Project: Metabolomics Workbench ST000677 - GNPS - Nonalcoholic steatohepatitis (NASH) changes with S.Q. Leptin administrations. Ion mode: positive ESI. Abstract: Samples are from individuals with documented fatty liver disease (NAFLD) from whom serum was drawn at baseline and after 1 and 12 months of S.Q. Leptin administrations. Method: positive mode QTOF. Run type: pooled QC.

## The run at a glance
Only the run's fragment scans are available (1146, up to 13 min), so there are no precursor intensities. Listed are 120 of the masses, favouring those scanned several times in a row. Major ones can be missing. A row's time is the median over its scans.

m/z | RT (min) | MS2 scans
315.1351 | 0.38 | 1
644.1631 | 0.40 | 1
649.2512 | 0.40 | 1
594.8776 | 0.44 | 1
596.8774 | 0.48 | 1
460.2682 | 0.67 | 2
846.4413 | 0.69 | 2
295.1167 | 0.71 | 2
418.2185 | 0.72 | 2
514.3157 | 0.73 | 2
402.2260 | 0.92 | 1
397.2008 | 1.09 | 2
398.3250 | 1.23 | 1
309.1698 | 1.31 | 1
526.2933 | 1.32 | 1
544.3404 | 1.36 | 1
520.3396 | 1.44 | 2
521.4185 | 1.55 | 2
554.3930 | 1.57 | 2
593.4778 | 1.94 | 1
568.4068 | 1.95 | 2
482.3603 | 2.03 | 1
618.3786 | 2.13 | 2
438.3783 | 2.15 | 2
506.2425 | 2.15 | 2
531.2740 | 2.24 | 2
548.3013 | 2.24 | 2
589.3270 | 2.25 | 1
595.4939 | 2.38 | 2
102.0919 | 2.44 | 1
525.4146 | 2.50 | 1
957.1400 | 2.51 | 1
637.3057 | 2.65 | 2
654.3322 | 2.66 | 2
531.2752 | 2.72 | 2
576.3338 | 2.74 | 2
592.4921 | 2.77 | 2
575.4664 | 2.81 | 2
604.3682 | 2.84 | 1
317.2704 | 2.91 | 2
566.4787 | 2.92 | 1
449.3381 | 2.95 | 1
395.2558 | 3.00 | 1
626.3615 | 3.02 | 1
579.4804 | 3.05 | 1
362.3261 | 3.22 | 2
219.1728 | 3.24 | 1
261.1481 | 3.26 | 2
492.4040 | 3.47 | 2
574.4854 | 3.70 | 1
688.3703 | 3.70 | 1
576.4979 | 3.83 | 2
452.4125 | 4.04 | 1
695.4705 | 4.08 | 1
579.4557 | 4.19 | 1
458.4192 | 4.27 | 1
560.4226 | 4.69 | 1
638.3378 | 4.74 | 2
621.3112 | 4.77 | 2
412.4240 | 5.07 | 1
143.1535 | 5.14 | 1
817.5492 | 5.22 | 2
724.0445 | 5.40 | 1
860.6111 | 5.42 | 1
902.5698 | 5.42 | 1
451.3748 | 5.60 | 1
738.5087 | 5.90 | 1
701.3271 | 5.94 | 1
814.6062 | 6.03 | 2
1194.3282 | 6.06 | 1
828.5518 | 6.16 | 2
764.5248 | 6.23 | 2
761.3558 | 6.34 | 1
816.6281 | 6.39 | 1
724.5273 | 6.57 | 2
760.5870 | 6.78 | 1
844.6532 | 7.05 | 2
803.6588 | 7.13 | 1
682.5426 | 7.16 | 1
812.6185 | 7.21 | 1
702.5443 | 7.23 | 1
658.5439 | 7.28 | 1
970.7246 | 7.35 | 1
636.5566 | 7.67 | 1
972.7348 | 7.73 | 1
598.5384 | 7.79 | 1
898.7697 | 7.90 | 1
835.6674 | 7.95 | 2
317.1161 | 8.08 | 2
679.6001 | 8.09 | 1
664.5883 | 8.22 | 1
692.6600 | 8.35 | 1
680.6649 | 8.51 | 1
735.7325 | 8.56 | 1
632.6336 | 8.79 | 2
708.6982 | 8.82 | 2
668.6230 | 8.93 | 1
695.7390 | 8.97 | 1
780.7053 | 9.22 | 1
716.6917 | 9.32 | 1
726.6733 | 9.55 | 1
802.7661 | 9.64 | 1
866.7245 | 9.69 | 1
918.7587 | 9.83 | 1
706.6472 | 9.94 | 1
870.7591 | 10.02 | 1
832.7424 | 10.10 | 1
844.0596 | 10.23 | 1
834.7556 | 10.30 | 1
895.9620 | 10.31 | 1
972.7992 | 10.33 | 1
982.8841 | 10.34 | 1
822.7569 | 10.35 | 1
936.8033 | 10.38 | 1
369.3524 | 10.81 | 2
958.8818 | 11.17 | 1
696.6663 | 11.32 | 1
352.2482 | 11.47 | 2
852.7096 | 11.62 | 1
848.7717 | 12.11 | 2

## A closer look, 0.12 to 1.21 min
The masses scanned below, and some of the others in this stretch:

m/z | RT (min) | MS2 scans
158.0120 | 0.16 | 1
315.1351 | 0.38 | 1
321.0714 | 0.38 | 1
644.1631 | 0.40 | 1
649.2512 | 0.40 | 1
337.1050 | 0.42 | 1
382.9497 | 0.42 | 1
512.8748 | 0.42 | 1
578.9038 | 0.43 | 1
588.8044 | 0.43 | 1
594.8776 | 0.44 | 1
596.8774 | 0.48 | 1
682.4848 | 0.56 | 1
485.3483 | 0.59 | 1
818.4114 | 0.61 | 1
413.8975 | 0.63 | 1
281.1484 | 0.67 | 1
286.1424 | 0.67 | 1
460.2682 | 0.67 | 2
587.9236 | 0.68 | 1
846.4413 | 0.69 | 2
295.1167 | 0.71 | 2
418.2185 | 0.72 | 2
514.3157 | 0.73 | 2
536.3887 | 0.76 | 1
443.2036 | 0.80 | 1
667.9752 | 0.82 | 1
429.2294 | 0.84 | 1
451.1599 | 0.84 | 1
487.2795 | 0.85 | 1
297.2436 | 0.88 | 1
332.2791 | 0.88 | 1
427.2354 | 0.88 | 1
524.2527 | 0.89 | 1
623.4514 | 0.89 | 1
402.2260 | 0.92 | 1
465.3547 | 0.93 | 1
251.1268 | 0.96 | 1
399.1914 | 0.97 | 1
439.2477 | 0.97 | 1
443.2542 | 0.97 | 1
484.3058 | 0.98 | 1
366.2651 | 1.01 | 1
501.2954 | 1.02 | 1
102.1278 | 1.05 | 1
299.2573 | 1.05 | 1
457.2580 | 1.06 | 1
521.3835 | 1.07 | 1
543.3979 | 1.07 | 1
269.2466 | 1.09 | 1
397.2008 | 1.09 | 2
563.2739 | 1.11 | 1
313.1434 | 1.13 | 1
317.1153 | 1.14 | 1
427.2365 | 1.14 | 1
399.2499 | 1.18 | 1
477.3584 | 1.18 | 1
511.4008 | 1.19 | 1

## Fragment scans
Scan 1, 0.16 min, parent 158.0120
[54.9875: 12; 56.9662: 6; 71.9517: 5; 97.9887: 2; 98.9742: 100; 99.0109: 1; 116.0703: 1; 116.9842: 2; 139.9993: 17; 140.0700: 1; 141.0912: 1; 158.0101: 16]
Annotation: Reads as inorganic or metal-containing ion. Confidence 0.80.

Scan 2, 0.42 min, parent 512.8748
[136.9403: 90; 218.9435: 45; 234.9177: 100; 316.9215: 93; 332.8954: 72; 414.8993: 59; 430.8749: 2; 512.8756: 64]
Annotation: Reads as inorganic or metal-containing ion. Confidence 0.80.

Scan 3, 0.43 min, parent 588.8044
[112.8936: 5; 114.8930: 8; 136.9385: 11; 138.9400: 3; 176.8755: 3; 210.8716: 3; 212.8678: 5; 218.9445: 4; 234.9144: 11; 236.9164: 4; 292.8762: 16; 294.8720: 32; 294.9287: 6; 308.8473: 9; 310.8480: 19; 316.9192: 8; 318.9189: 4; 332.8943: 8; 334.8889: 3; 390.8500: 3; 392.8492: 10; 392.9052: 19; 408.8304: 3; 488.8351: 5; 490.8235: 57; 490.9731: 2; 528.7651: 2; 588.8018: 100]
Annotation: Reads as inorganic or metal-containing ion. Confidence 0.80.

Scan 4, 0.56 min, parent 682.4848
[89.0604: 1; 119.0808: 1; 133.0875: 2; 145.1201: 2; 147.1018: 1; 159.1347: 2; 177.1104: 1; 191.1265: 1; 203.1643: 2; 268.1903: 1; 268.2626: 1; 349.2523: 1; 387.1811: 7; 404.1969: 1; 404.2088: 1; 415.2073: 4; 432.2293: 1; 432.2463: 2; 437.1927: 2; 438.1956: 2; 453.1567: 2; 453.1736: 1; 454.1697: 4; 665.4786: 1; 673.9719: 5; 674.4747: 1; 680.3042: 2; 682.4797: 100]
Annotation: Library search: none. No formula scored well. By mass alone: 147.1018 C7H15O3+, 119.0808 C4H11N2O2+, 89.0604 C4H9O2+. Possible markers: 89.0604 (polyethylene glycol unit).

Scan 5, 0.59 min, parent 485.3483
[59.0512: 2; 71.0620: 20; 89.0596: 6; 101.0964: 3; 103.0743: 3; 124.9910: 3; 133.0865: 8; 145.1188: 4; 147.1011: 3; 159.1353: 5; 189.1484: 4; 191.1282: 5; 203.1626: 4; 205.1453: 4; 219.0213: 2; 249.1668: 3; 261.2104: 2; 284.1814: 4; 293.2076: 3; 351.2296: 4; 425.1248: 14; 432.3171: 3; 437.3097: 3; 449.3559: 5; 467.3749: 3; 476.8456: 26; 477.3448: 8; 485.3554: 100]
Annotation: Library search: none. No formula scored well. By mass alone: 133.0865 C6H13O3+, 101.0964 C6H13O+, 89.0596 C4H9O2+. Possible markers: 133.0865 (polyethylene glycol unit), 89.0596 (polyethylene glycol unit).

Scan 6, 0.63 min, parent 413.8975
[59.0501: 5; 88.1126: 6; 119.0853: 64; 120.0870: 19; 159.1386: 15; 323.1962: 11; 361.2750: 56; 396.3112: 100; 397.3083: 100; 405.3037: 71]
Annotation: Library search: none. No formula scored well. By mass alone: 159.1386 C9H19O2+, 119.0853 C9H11+, 88.1126 C5H14N+.

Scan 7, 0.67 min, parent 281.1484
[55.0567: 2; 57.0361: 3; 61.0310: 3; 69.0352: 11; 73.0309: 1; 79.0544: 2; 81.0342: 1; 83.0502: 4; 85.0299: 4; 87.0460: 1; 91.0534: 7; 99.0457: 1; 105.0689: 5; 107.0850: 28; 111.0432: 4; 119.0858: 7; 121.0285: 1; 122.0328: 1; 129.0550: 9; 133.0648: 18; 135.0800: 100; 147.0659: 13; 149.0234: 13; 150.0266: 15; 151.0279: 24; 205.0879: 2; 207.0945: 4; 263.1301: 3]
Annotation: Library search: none. Tentative formulas, best first: C14H21N2O4+, score 0.16. By mass alone: 129.0550 C6H9O3+, 119.0858 C9H11+, 107.0850 C8H11+.

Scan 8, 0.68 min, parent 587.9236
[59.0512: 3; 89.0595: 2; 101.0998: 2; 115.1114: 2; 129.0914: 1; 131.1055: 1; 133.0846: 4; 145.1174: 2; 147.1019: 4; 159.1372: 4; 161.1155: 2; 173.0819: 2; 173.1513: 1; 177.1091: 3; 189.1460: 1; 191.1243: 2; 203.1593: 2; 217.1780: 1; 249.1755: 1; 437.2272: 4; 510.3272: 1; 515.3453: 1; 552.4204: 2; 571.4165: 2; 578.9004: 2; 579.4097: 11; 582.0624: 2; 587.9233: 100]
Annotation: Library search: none. No formula scored well. By mass alone: 147.1019 C7H15O3+, 129.0914 C7H13O2+, 89.0595 C4H9O2+. Possible markers: 89.0595 (polyethylene glycol unit).

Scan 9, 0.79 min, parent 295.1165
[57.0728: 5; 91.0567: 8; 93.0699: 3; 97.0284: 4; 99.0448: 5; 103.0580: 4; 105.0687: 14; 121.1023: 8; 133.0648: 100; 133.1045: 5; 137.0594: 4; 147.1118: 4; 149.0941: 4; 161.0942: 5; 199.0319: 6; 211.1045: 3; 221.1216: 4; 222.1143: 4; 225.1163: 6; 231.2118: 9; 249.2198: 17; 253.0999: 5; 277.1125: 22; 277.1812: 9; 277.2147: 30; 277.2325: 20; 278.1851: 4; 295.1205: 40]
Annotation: Tentative composition C15H19O6+. This spectrum alone may not be enough to confirm it.

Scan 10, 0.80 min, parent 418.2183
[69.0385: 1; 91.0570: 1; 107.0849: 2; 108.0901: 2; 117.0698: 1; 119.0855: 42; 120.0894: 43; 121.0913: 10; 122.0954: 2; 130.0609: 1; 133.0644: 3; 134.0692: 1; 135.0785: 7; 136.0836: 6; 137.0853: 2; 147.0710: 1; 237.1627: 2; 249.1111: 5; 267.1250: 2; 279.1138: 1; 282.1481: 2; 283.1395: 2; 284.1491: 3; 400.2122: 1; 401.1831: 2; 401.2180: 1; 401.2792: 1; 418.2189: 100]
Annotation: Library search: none. No formula scored well. By mass alone: 119.0855 C9H11+, 107.0849 C8H11+.

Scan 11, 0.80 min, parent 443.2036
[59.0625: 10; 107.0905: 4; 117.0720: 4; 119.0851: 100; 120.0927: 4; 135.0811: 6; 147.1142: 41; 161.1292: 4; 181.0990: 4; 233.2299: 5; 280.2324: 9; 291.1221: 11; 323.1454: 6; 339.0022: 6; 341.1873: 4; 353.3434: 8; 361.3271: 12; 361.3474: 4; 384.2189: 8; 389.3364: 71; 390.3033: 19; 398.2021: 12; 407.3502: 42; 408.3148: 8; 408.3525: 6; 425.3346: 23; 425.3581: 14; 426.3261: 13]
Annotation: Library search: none. No formula scored well. By mass alone: 135.0811 C9H11O+, 119.0851 C9H11+.

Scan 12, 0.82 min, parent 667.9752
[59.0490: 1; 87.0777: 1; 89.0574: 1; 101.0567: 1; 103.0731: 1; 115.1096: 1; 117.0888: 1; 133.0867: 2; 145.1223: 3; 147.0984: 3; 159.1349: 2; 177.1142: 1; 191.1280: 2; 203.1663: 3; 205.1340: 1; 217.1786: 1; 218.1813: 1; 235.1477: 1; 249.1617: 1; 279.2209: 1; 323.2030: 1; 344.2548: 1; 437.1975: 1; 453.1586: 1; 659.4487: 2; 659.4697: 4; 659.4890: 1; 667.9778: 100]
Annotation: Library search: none. No formula scored well. By mass alone: 133.0867 C6H13O3+, 59.0490 C3H7O+. Possible markers: 133.0867 (polyethylene glycol unit).

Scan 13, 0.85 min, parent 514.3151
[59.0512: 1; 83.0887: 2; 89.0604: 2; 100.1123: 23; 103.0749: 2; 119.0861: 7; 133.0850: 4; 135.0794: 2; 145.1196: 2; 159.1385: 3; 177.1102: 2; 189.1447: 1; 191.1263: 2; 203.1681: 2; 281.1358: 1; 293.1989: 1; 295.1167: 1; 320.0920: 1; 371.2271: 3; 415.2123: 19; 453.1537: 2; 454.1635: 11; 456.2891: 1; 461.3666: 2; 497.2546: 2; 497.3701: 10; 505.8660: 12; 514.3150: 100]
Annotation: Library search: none. No formula scored well. By mass alone: 159.1385 C9H19O2+, 119.0861 C9H11+, 100.1123 C6H14N+, 89.0604 C4H9O2+.

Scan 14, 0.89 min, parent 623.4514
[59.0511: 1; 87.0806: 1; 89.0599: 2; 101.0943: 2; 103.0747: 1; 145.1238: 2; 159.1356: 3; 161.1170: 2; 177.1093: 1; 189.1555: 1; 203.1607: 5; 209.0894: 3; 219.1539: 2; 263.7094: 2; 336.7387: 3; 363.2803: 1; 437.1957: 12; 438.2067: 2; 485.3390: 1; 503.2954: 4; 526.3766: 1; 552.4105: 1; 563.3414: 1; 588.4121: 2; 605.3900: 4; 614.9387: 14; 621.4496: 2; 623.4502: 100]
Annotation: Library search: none. No formula scored well. Precursor loses H2O + NH3 to 588.4121. By mass alone: 89.0599 C4H9O2+.

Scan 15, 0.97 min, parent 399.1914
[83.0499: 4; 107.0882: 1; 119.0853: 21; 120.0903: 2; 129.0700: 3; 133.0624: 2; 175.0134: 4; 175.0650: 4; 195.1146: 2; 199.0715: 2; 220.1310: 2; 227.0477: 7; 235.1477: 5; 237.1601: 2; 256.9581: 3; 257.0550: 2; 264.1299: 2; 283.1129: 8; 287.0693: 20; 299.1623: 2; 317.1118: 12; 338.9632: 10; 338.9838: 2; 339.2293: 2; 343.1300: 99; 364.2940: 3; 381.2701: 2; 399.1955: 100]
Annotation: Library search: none. Tentative formulas, best first: C22H27N2O5+, score 0.17. By mass alone: 119.0853 C9H11+.

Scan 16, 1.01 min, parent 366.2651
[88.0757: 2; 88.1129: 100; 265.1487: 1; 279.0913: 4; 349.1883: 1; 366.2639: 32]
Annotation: Tentative composition C21H36NO4+. Confidence 0.85.
Peaks: 88.1129 C5H14N+; 366.2639 precursor

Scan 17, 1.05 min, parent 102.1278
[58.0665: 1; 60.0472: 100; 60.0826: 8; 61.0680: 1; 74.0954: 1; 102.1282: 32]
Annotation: Tentative composition C6H16N+.

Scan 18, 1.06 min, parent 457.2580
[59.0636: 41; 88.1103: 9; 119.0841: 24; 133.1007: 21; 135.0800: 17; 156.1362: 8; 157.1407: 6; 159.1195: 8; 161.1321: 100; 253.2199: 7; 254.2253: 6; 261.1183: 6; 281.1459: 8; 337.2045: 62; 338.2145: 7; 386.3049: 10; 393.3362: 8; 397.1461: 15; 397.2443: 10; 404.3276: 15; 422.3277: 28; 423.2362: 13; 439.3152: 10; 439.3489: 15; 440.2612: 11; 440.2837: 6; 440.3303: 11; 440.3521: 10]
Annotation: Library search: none. No formula scored well. By mass alone: 161.1321 C12H17+, 133.1007 C10H13+.

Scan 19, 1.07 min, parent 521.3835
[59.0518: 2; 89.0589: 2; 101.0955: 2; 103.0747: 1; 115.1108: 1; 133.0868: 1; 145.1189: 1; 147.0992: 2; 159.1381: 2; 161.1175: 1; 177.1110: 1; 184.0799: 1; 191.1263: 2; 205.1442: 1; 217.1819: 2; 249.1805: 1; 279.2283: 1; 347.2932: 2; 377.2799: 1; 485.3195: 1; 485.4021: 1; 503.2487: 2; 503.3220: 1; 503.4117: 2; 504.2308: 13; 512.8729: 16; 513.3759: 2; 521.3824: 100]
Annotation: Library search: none. No formula scored well. By mass alone: 161.1175 C8H17O3+, 133.0868 C6H13O3+, 89.0589 C4H9O2+.

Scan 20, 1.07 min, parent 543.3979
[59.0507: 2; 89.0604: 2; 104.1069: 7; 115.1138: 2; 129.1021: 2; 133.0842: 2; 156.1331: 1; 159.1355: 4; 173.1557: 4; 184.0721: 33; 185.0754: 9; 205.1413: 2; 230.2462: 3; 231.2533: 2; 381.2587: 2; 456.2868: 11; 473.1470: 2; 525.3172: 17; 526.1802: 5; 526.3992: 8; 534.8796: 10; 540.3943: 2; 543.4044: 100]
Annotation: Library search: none. No formula scored well. By mass alone: 104.1069 C5H14NO+, 89.0604 C4H9O2+. Possible markers: 104.1069 (choline).

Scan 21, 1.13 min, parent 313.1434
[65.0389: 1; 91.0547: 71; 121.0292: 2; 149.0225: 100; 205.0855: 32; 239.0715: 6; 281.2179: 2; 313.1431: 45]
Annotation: Likely Benzyl butyl phthalate, CCCCOC(=O)c1ccccc1C(=O)OCc1ccccc1 or a close isomer (C19H20O4, [M+H]+). Confidence 0.81.
Peaks: 91.0547 C7H7+; 149.0225 C8H5O3+; 205.0855 C12H13O3+; 239.0715 C15H11O3+; 313.1431 precursor
Structure candidates for C19H20O4 [M+H]+, most likely first: Benzyl butyl phthalate, CCCCOC(=O)c1ccccc1C(=O)OCc1ccccc1 (45%); not listed (55%)

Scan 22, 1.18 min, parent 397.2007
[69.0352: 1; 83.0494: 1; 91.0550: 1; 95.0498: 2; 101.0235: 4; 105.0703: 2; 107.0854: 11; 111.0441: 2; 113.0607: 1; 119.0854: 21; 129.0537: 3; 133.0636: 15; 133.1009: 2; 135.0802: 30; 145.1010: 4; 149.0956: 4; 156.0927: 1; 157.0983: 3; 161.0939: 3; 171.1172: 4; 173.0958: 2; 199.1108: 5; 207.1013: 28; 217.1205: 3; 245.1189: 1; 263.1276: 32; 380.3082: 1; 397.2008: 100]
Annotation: Tentative composition C24H29O5+. Confidence 0.58.
Peaks: 83.0494 C5H7O+; 91.0550 C7H7+; 95.0498 C6H7O+; 101.0235 C4H5O3+; 105.0703 C8H9+; 107.0854 C8H11+; 111.0441 C6H7O2+; 119.0854 C9H11+; 129.0537 C6H9O3+; 133.1009 C10H13+; 135.0802 C9H11O+; 145.1010 C11H13+; 149.0956 C10H13O+; 171.1172 C13H15+; 173.0958 C12H13O+; 199.1108 C14H15O+; 207.1013 C12H15O3+; 263.1276 C15H19O4+; 397.2008 precursor
Structure candidates for C24H30O6 [M+H-H2O]+, most likely first: Dimethyldibenzylidene sorbitol, Cc1ccc(C2OC3COC(c4ccc(C)c(C)c4)OC3C(C(O)CO)O2)cc1C (10%); Cc1cc(C)cc(C2OC3COC(c4cc(C)cc(C)c4)OC3C(C(O)CO)O2)c1 (3%); not listed (87%)

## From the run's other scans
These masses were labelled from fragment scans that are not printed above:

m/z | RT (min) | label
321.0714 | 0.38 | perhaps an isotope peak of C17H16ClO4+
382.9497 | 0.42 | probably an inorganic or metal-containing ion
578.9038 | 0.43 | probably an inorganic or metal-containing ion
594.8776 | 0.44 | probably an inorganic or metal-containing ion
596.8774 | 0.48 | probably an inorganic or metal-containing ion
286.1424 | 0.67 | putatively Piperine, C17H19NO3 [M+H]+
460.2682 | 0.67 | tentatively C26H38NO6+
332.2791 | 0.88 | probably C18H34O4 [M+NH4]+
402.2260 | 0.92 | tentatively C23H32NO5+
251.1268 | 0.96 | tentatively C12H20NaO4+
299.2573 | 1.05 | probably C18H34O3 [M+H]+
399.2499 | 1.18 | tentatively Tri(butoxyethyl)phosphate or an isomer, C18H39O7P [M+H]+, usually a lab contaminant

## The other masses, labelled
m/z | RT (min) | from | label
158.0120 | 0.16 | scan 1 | probably an inorganic or metal-containing ion
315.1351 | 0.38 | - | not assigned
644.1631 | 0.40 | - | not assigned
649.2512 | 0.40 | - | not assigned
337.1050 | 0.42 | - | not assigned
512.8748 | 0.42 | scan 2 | probably an inorganic or metal-containing ion
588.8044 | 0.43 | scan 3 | probably an inorganic or metal-containing ion
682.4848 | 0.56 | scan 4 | not assigned
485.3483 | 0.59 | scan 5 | not assigned
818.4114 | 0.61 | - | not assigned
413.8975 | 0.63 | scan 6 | not assigned
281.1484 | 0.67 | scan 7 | not assigned
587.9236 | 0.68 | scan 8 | not assigned
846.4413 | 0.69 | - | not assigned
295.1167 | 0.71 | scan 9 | tentatively C15H19O6+
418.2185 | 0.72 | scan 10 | not assigned
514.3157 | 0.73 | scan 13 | not assigned
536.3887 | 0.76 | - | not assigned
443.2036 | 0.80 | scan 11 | not assigned
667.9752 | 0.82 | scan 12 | not assigned
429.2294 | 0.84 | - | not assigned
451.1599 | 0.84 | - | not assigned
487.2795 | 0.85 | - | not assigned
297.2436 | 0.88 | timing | probably [M+H-H2O]+ of the molecule that gives 332.2791 (C18H34O4)
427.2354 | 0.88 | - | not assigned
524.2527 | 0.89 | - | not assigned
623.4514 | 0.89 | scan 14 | not assigned
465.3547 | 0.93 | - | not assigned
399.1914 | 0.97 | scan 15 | not assigned
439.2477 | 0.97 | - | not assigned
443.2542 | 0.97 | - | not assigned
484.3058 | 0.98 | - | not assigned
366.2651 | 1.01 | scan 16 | tentatively C21H36NO4+
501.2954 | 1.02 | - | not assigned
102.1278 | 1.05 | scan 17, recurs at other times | tentatively C6H16N+ (perhaps background, or a peak's tail)
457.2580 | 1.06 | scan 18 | not assigned
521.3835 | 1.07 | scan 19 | not assigned
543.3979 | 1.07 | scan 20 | not assigned
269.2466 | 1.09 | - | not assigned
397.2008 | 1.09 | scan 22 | tentatively C24H29O5+
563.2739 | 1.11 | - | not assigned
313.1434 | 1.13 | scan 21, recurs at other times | likely Benzyl butyl phthalate or an isomer, C19H20O4 [M+H]+, usually a lab contaminant (perhaps background, or a peak's tail)
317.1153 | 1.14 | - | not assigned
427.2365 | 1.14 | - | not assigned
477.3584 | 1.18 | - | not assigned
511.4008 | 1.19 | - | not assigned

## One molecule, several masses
- At 0.88 min, 2 masses probably come from one molecule, C18H34O4: 332.2791 [M+NH4]+ and 297.2436 [M+H-H2O]+.